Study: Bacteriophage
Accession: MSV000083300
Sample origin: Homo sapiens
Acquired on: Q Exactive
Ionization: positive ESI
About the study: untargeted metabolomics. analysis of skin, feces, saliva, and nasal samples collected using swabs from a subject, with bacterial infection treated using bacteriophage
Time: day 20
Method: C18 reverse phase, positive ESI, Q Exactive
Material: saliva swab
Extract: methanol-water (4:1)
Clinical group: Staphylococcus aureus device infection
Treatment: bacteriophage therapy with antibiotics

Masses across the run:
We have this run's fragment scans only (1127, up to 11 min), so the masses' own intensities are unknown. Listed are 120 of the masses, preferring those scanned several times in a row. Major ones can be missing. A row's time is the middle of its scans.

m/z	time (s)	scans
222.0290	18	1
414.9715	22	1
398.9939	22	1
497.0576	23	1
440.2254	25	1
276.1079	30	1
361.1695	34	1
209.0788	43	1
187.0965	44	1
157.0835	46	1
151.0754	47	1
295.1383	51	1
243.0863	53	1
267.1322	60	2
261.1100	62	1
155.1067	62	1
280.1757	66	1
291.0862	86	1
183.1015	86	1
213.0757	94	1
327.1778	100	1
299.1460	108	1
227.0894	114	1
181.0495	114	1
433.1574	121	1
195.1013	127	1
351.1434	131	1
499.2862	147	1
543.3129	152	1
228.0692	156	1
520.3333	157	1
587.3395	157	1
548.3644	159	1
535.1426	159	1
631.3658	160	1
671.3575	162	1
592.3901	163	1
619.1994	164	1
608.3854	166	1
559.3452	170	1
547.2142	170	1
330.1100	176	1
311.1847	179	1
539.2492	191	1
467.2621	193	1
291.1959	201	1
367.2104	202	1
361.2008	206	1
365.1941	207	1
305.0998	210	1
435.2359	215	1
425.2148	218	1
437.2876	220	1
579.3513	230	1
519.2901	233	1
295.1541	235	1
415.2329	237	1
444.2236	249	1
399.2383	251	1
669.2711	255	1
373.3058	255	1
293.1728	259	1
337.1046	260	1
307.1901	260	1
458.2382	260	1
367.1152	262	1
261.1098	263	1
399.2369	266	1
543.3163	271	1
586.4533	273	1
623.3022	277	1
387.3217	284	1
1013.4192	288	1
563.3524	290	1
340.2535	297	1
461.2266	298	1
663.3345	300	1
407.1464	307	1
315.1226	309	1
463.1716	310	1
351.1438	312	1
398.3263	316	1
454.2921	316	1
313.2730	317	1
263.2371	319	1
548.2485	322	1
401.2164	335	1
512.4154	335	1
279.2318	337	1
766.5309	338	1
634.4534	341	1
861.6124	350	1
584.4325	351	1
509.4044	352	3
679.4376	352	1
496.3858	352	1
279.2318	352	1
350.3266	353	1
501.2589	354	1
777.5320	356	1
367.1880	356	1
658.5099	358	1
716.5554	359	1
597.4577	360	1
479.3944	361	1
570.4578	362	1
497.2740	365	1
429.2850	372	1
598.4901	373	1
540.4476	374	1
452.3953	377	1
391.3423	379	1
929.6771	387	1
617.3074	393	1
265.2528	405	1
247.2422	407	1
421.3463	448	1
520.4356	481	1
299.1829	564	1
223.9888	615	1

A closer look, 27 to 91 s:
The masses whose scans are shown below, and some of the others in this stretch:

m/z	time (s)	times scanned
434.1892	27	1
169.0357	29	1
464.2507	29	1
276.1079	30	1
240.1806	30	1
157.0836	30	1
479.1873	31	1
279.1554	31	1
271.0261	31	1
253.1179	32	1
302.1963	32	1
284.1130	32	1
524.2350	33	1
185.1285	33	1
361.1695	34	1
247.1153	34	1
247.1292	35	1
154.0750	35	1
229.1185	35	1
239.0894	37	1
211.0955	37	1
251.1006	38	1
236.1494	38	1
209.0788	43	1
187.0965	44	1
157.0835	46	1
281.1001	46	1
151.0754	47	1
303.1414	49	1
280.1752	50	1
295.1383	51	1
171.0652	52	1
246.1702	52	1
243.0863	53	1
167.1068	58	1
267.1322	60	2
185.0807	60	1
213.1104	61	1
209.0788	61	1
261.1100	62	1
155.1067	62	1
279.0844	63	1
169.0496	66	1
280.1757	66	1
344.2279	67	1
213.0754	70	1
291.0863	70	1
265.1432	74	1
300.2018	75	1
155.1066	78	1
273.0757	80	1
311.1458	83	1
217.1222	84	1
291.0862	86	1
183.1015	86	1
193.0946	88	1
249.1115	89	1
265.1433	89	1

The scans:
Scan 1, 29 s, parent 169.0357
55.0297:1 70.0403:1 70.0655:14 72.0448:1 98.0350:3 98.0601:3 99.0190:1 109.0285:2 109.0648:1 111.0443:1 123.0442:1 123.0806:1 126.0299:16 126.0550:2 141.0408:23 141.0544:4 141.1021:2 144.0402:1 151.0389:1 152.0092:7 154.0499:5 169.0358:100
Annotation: Mass differences fit NH3 to 152.0092, CO to 141.0408, HNCO to 126.0299. Likely Uric acid, O=c1[nH]c(=O)c2[nH]c(O)nc2[nH]1 or a close isomer (C5H4N4O3, [M+H]+). This scan alone may not settle the call. (p = 0.72).
Possible structures for C5H4N4O3 [M+H]+ (probability):
- Uric acid, O=c1[nH]c(=O)c2[nH]c(O)nc2[nH]1, p=44%
- 7-oxido-3,7-dihydropurin-7-ium-2,6-dione, O=c1[nH]c2c(c(=O)[nH]1)[NH+]([O-])C=N2, p=10%
- 3-hydroxy-7,9-dihydropurine-2,8-dione, O=c1[nH]c2cnc(=O)n(O)c2[nH]1, p=5%
- 2,4-dihydro-1H-pyrazolo[4,3-d]pyrimidine-3,5,7-trione, O=c1[nH]c(=O)c2[nH][nH]c(=O)c2[nH]1, p=5%
- none of these, p=36%

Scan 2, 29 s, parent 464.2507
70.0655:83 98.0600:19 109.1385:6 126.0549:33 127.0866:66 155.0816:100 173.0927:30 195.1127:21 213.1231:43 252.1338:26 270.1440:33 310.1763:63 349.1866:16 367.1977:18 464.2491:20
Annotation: Likely NCC(=O)N1CCCC1C(=O)N1CCCC1C(=O)N1CCCC1C(=O)N1CCCC1C(=O)O or a close isomer (C22H33N5O6, [M+H]+). (p = 0.74) Class: Polypeptides.

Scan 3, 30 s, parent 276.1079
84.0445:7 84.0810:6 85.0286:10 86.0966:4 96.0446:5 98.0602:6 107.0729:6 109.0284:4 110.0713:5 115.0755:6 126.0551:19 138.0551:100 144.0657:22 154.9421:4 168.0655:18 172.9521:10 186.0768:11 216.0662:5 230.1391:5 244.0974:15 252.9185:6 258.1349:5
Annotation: Mass differences fit C5H8O4 to 144.0657. [M+H-H2O]+ of C11H19NO8; a weak lead is N-Acetylmuramic Acid, CC(=O)NC1C(O)OC(CO)C(O)C1OC(C)C(=O)O or something close to it. (p = 0.60).
Possible structures (probability):
- N-Acetylmuramic Acid, CC(=O)NC1C(O)OC(CO)C(O)C1OC(C)C(=O)O as [M+H-H2O]+, p=41%
- CC(O)=NC1C2OCC(O2)C(O)C1OC(C)C(=O)O as [M+H]+, p=19%
- C=CC(=O)N(C(C)=O)C1C(O)OC(CO)C(O)C1O as [M+H]+, p=6%
- CC(=O)N(C(=O)C(C)O)C1C(O)OC(CO)C(O)C1O as [M+H-H2O]+ (in silico), p=3%
- none of these, p=31%

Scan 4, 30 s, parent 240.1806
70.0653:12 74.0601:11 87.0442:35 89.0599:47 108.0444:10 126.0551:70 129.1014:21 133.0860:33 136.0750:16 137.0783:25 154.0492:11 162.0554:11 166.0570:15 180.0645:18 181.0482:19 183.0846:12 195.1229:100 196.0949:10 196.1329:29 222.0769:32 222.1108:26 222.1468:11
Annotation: Mass differences fit C2H7N to 195.1229. Composition C10H26NO5+; not identified further. This scan alone may not settle the call.

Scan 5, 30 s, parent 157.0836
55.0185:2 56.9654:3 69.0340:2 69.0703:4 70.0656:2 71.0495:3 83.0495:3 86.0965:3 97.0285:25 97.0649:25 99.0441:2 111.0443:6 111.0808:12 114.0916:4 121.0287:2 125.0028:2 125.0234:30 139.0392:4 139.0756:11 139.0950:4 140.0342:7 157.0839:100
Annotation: Fragments with one fitting formula: 111.0443 C6H7O2+, 99.0441 C5H7O2+, 97.0285 C5H5O2+, 83.0495 C5H7O+. No formula scored well. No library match.

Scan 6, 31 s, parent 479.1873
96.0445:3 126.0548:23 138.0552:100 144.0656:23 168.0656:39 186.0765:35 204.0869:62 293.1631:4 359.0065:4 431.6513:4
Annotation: Likely (NAG)(NAM)-None, CC(=O)NC1C(OC2C(CO)OC(O)C(NC(C)=O)C2OC(C)C(=O)O)OC(CO)C(O)C1O or a close isomer (C19H32N2O13, [M+H-H2O]+). (p = 0.82). Class: Organooxygen compounds.
Possible structures (probability):
- (NAG)(NAM)-None, CC(=O)NC1C(OC2C(CO)OC(O)C(NC(C)=O)C2OC(C)C(=O)O)OC(CO)C(O)C1O as [M+H-H2O]+, p=48%
- (NAG)(anNAM)-None, CC(=O)NC1C(OC2C3COC(O3)C(NC(C)=O)C2OC(C)C(=O)O)OC(CO)C(O)C1O as [M+H]+, p=7%
- beta-MurNAc-(1->4)-GlcpNAc, CC(=O)NC1C(O)OC(CO)C(OC2OC(CO)C(O)C(OC(C)C(=O)O)C2NC(C)=O)C1O as [M+H-H2O]+, p=7%
- CC(=O)NC1C(OC(=O)C(C)OC2C(O)C(CO)OC(O)C2NC(C)=O)OC(CO)C(O)C1O as [M+H-H2O]+, p=3%
- none of these, p=35%

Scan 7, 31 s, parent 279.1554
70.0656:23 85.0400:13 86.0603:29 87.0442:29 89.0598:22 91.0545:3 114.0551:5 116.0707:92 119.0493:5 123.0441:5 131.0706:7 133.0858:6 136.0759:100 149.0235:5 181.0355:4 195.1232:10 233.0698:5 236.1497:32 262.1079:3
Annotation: Mass differences fit HNCO to 236.1497. Best ion formula, uncertain: C11H23N2O6+. (p = 0.82) Class: Carboxylic acids and derivatives.

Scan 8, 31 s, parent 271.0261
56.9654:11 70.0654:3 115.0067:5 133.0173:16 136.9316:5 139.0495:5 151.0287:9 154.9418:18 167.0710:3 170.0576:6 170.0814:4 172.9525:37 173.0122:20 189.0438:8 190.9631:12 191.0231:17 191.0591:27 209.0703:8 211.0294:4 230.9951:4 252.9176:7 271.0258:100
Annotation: Mass differences fit HPO3 to 191.0591. Fragments with one fitting formula: 167.0710 C9H11O3+, 70.0654 C4H8N+. No formula scored well. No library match.

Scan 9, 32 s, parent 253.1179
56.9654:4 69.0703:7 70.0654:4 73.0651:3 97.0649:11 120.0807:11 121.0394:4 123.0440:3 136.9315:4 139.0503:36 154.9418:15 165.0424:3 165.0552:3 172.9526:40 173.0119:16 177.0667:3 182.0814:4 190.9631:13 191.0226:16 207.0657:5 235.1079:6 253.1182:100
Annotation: Mass differences fit H2O to 235.1079. Best ion formula, uncertain: C12H17N2O4+. This scan alone may not settle the call.

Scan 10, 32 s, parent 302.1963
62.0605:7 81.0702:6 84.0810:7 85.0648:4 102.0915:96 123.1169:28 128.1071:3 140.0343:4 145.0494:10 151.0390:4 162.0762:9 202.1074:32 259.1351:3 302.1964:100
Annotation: [M+H]+ of C15H27NO5; a weak lead is CC1(C)CC(OC(=O)CCC(=O)O)CC(C)(C)N1CCO or something close to it. (p = 0.50)

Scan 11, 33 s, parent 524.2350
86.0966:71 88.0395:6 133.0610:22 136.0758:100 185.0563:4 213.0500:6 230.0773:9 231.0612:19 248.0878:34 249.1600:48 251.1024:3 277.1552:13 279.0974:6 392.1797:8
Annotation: Ion C23H34N5O9+, likely [M+H]+ of C23H33N5O9; structure open. (p = 1.00). Class: Polypeptides.
Possible structures for C23H33N5O9 [M+H]+ (probability):
- CCC(C)C(N)C(=O)NC(Cc1ccc(O)cc1)C(=O)NC(CC(=O)O)C(=O)NC(CC(N)=O)C(=O)O (in silico), p=7%
- CC(C)CC(N)C(=O)NC(Cc1ccc(O)cc1)C(=O)NC(CC(=O)O)C(=O)NC(CC(N)=O)C(=O)O (in silico), p=6%
- none of these, p=87%

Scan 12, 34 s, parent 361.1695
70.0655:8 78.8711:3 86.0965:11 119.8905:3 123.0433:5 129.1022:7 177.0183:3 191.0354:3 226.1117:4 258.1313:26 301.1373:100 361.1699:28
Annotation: Fragments with one fitting formula: 129.1022 C6H13N2O+, 86.0965 C5H12N+, 70.0655 C4H8N+. Ranked ion formulas (unconfirmed): C18H25N4O2S+, score 0.54. The first would be C18H24N4O2S as [M+H]+. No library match.

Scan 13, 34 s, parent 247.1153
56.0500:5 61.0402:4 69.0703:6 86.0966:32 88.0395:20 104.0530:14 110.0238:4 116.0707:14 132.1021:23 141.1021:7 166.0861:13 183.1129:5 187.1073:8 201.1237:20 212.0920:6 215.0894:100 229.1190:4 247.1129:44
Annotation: Mass differences fit CH4O to 215.0894. Fragments with one fitting formula: 141.1021 C7H13N2O+, 116.0707 C5H10NO2+, 88.0395 C3H6NO2+, 86.0966 C5H12N+, 69.0703 C5H9+. No formula scored well. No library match.

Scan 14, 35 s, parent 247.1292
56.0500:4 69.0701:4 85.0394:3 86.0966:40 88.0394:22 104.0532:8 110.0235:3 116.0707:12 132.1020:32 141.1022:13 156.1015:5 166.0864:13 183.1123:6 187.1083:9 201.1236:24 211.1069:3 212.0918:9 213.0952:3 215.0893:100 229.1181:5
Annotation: Mass differences fit CH2O2 to 201.1236. Ion C10H19N2O5+, likely [M+H]+ of C10H18N2O5; structure open. (p = 0.99). Class: Carboxylic acids and derivatives.
Possible structures for C10H18N2O5 [M+H]+ (probability):
- Asp-Ile, CCC(C)C(NC(=O)C(N)CC(=O)O)C(=O)O, p=16%
- aspartylleucine, CC(C)CC(NC(=O)C(N)CC(=O)O)C(=O)O, p=10%
- none of these, p=74%

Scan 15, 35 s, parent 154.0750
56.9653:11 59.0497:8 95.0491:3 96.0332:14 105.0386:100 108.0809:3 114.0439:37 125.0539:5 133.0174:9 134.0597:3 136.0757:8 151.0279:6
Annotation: Fragments with one fitting formula: 59.0497 C3H7O+. No formula scored well. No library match.

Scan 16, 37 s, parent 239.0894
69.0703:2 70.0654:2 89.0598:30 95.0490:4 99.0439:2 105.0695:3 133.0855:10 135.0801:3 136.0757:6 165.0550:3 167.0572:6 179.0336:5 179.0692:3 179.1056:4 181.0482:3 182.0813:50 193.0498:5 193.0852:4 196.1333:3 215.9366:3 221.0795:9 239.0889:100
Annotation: Mass differences fit H2O to 221.0795. Best ion formula, uncertain: C10H16NaO5+. The call may need more than this one scan.

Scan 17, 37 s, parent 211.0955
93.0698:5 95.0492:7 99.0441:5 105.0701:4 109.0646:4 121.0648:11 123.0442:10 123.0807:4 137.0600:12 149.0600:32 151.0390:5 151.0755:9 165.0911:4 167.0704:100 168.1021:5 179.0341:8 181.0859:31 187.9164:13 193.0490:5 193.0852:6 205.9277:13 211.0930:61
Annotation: Mass differences fit CH2O to 181.0859. Fragments with one fitting formula: 137.0600 C8H9O2+, 123.0442 C7H7O2+, 121.0648 C8H9O+, 99.0441 C5H7O2+, 95.0492 C6H7O+. No formula scored well. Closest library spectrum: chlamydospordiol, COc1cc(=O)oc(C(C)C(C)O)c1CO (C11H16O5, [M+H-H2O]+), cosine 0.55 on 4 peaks; too weak to name it. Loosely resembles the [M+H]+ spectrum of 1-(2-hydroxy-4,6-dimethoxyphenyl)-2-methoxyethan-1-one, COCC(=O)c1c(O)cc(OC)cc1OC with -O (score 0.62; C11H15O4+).

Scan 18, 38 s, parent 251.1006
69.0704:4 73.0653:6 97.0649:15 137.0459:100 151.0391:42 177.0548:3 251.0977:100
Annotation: Fragments with one fitting formula: 97.0649 C6H9O+, 73.0653 C4H9O+. No formula scored well. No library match.

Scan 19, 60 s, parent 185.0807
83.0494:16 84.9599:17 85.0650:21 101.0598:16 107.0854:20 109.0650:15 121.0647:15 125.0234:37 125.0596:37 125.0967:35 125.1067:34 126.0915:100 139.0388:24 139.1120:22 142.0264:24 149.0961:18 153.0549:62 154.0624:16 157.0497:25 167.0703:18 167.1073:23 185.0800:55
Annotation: Mass differences fit C2H4 to 157.0497, CH4O to 153.0549, C2H6O to 139.0388, C2H4O2 to 125.0596. Composition C9H13O4+; not identified further. (p = 0.98)

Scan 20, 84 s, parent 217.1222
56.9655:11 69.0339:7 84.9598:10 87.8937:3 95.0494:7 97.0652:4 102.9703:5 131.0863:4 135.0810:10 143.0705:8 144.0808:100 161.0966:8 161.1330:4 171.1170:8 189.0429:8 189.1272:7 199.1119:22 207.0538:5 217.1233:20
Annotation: Mass differences fit H2O to 199.1119. Composition C14H17O2+; not identified further. Much of the strong signal is not assigned to this ion.

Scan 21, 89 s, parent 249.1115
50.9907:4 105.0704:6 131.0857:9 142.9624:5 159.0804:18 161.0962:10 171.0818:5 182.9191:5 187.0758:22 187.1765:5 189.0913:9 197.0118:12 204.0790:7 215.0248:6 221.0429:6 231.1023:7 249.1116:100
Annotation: Mass differences fit C2H4O2 to 189.0913. Best ion formula, uncertain: C14H17O4+. (p = 0.77)

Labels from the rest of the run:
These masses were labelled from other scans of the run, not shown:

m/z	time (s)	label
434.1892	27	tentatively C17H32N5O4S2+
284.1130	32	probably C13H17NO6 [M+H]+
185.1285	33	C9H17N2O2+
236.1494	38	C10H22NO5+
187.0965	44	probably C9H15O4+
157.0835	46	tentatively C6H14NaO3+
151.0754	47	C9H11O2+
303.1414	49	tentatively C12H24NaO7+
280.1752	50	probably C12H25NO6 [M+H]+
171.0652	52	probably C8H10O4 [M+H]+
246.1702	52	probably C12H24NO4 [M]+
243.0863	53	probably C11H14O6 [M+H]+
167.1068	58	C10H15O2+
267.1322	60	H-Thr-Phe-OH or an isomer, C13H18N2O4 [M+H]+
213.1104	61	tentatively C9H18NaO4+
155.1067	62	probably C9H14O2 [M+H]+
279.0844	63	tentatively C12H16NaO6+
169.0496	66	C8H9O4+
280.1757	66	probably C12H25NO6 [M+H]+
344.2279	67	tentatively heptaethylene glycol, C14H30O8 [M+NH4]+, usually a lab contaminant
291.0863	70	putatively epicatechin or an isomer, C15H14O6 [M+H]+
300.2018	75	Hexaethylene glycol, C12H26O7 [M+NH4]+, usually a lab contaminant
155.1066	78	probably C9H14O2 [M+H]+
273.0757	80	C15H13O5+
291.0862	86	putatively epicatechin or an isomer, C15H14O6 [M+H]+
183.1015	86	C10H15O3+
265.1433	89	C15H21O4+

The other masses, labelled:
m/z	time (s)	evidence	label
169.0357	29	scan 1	likely Uric acid or an isomer, C5H4N4O3 [M+H]+
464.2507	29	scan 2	likely NCC(=O)N1CCCC1C(=O)N1CCCC1C(=O)N1CCCC1C(=O)N1CCCC1C(=O)O or an isomer, C22H33N5O6 [M+H]+
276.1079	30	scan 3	tentatively N-Acetylmuramic Acid or an isomer, C11H19NO8 [M+H-H2O]+
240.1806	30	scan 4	probably C10H26NO5+
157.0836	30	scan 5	unlabelled
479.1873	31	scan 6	likely (NAG)(NAM)-None or an isomer, C19H32N2O13 [M+H-H2O]+
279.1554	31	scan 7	tentatively C11H23N2O6+
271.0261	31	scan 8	unlabelled
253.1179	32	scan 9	tentatively C12H17N2O4+
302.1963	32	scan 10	tentatively CC1(C)CC(OC(=O)CCC(=O)O)CC(C)(C)N1CCO or an isomer, C15H27NO5 [M+H]+, usually a lab contaminant
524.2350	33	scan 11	probably C23H33N5O9 [M+H]+
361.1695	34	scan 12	unlabelled
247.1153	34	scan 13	unlabelled
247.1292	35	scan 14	probably C10H18N2O5 [M+H]+
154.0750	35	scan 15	unlabelled
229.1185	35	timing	probably [M+H-H2O]+ of the molecule that gives 247.1292 (C10H18N2O5)
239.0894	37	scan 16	tentatively C10H16NaO5+
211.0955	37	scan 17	unlabelled
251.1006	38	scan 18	unlabelled
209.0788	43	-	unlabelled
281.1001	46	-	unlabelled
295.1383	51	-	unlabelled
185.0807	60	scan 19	C9H13O4+
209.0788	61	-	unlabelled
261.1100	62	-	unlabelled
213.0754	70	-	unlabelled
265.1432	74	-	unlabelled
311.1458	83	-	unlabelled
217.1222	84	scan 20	probably C14H17O2+ (the spectrum may be mixed)
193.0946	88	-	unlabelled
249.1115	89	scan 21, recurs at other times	tentatively C14H17O4+ (perhaps background, or a peak's tail)

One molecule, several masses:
- At 35 s, 2 masses probably come from one molecule, C10H18N2O5: 247.1292 [M+H]+ and 229.1185 [M+H-H2O]+.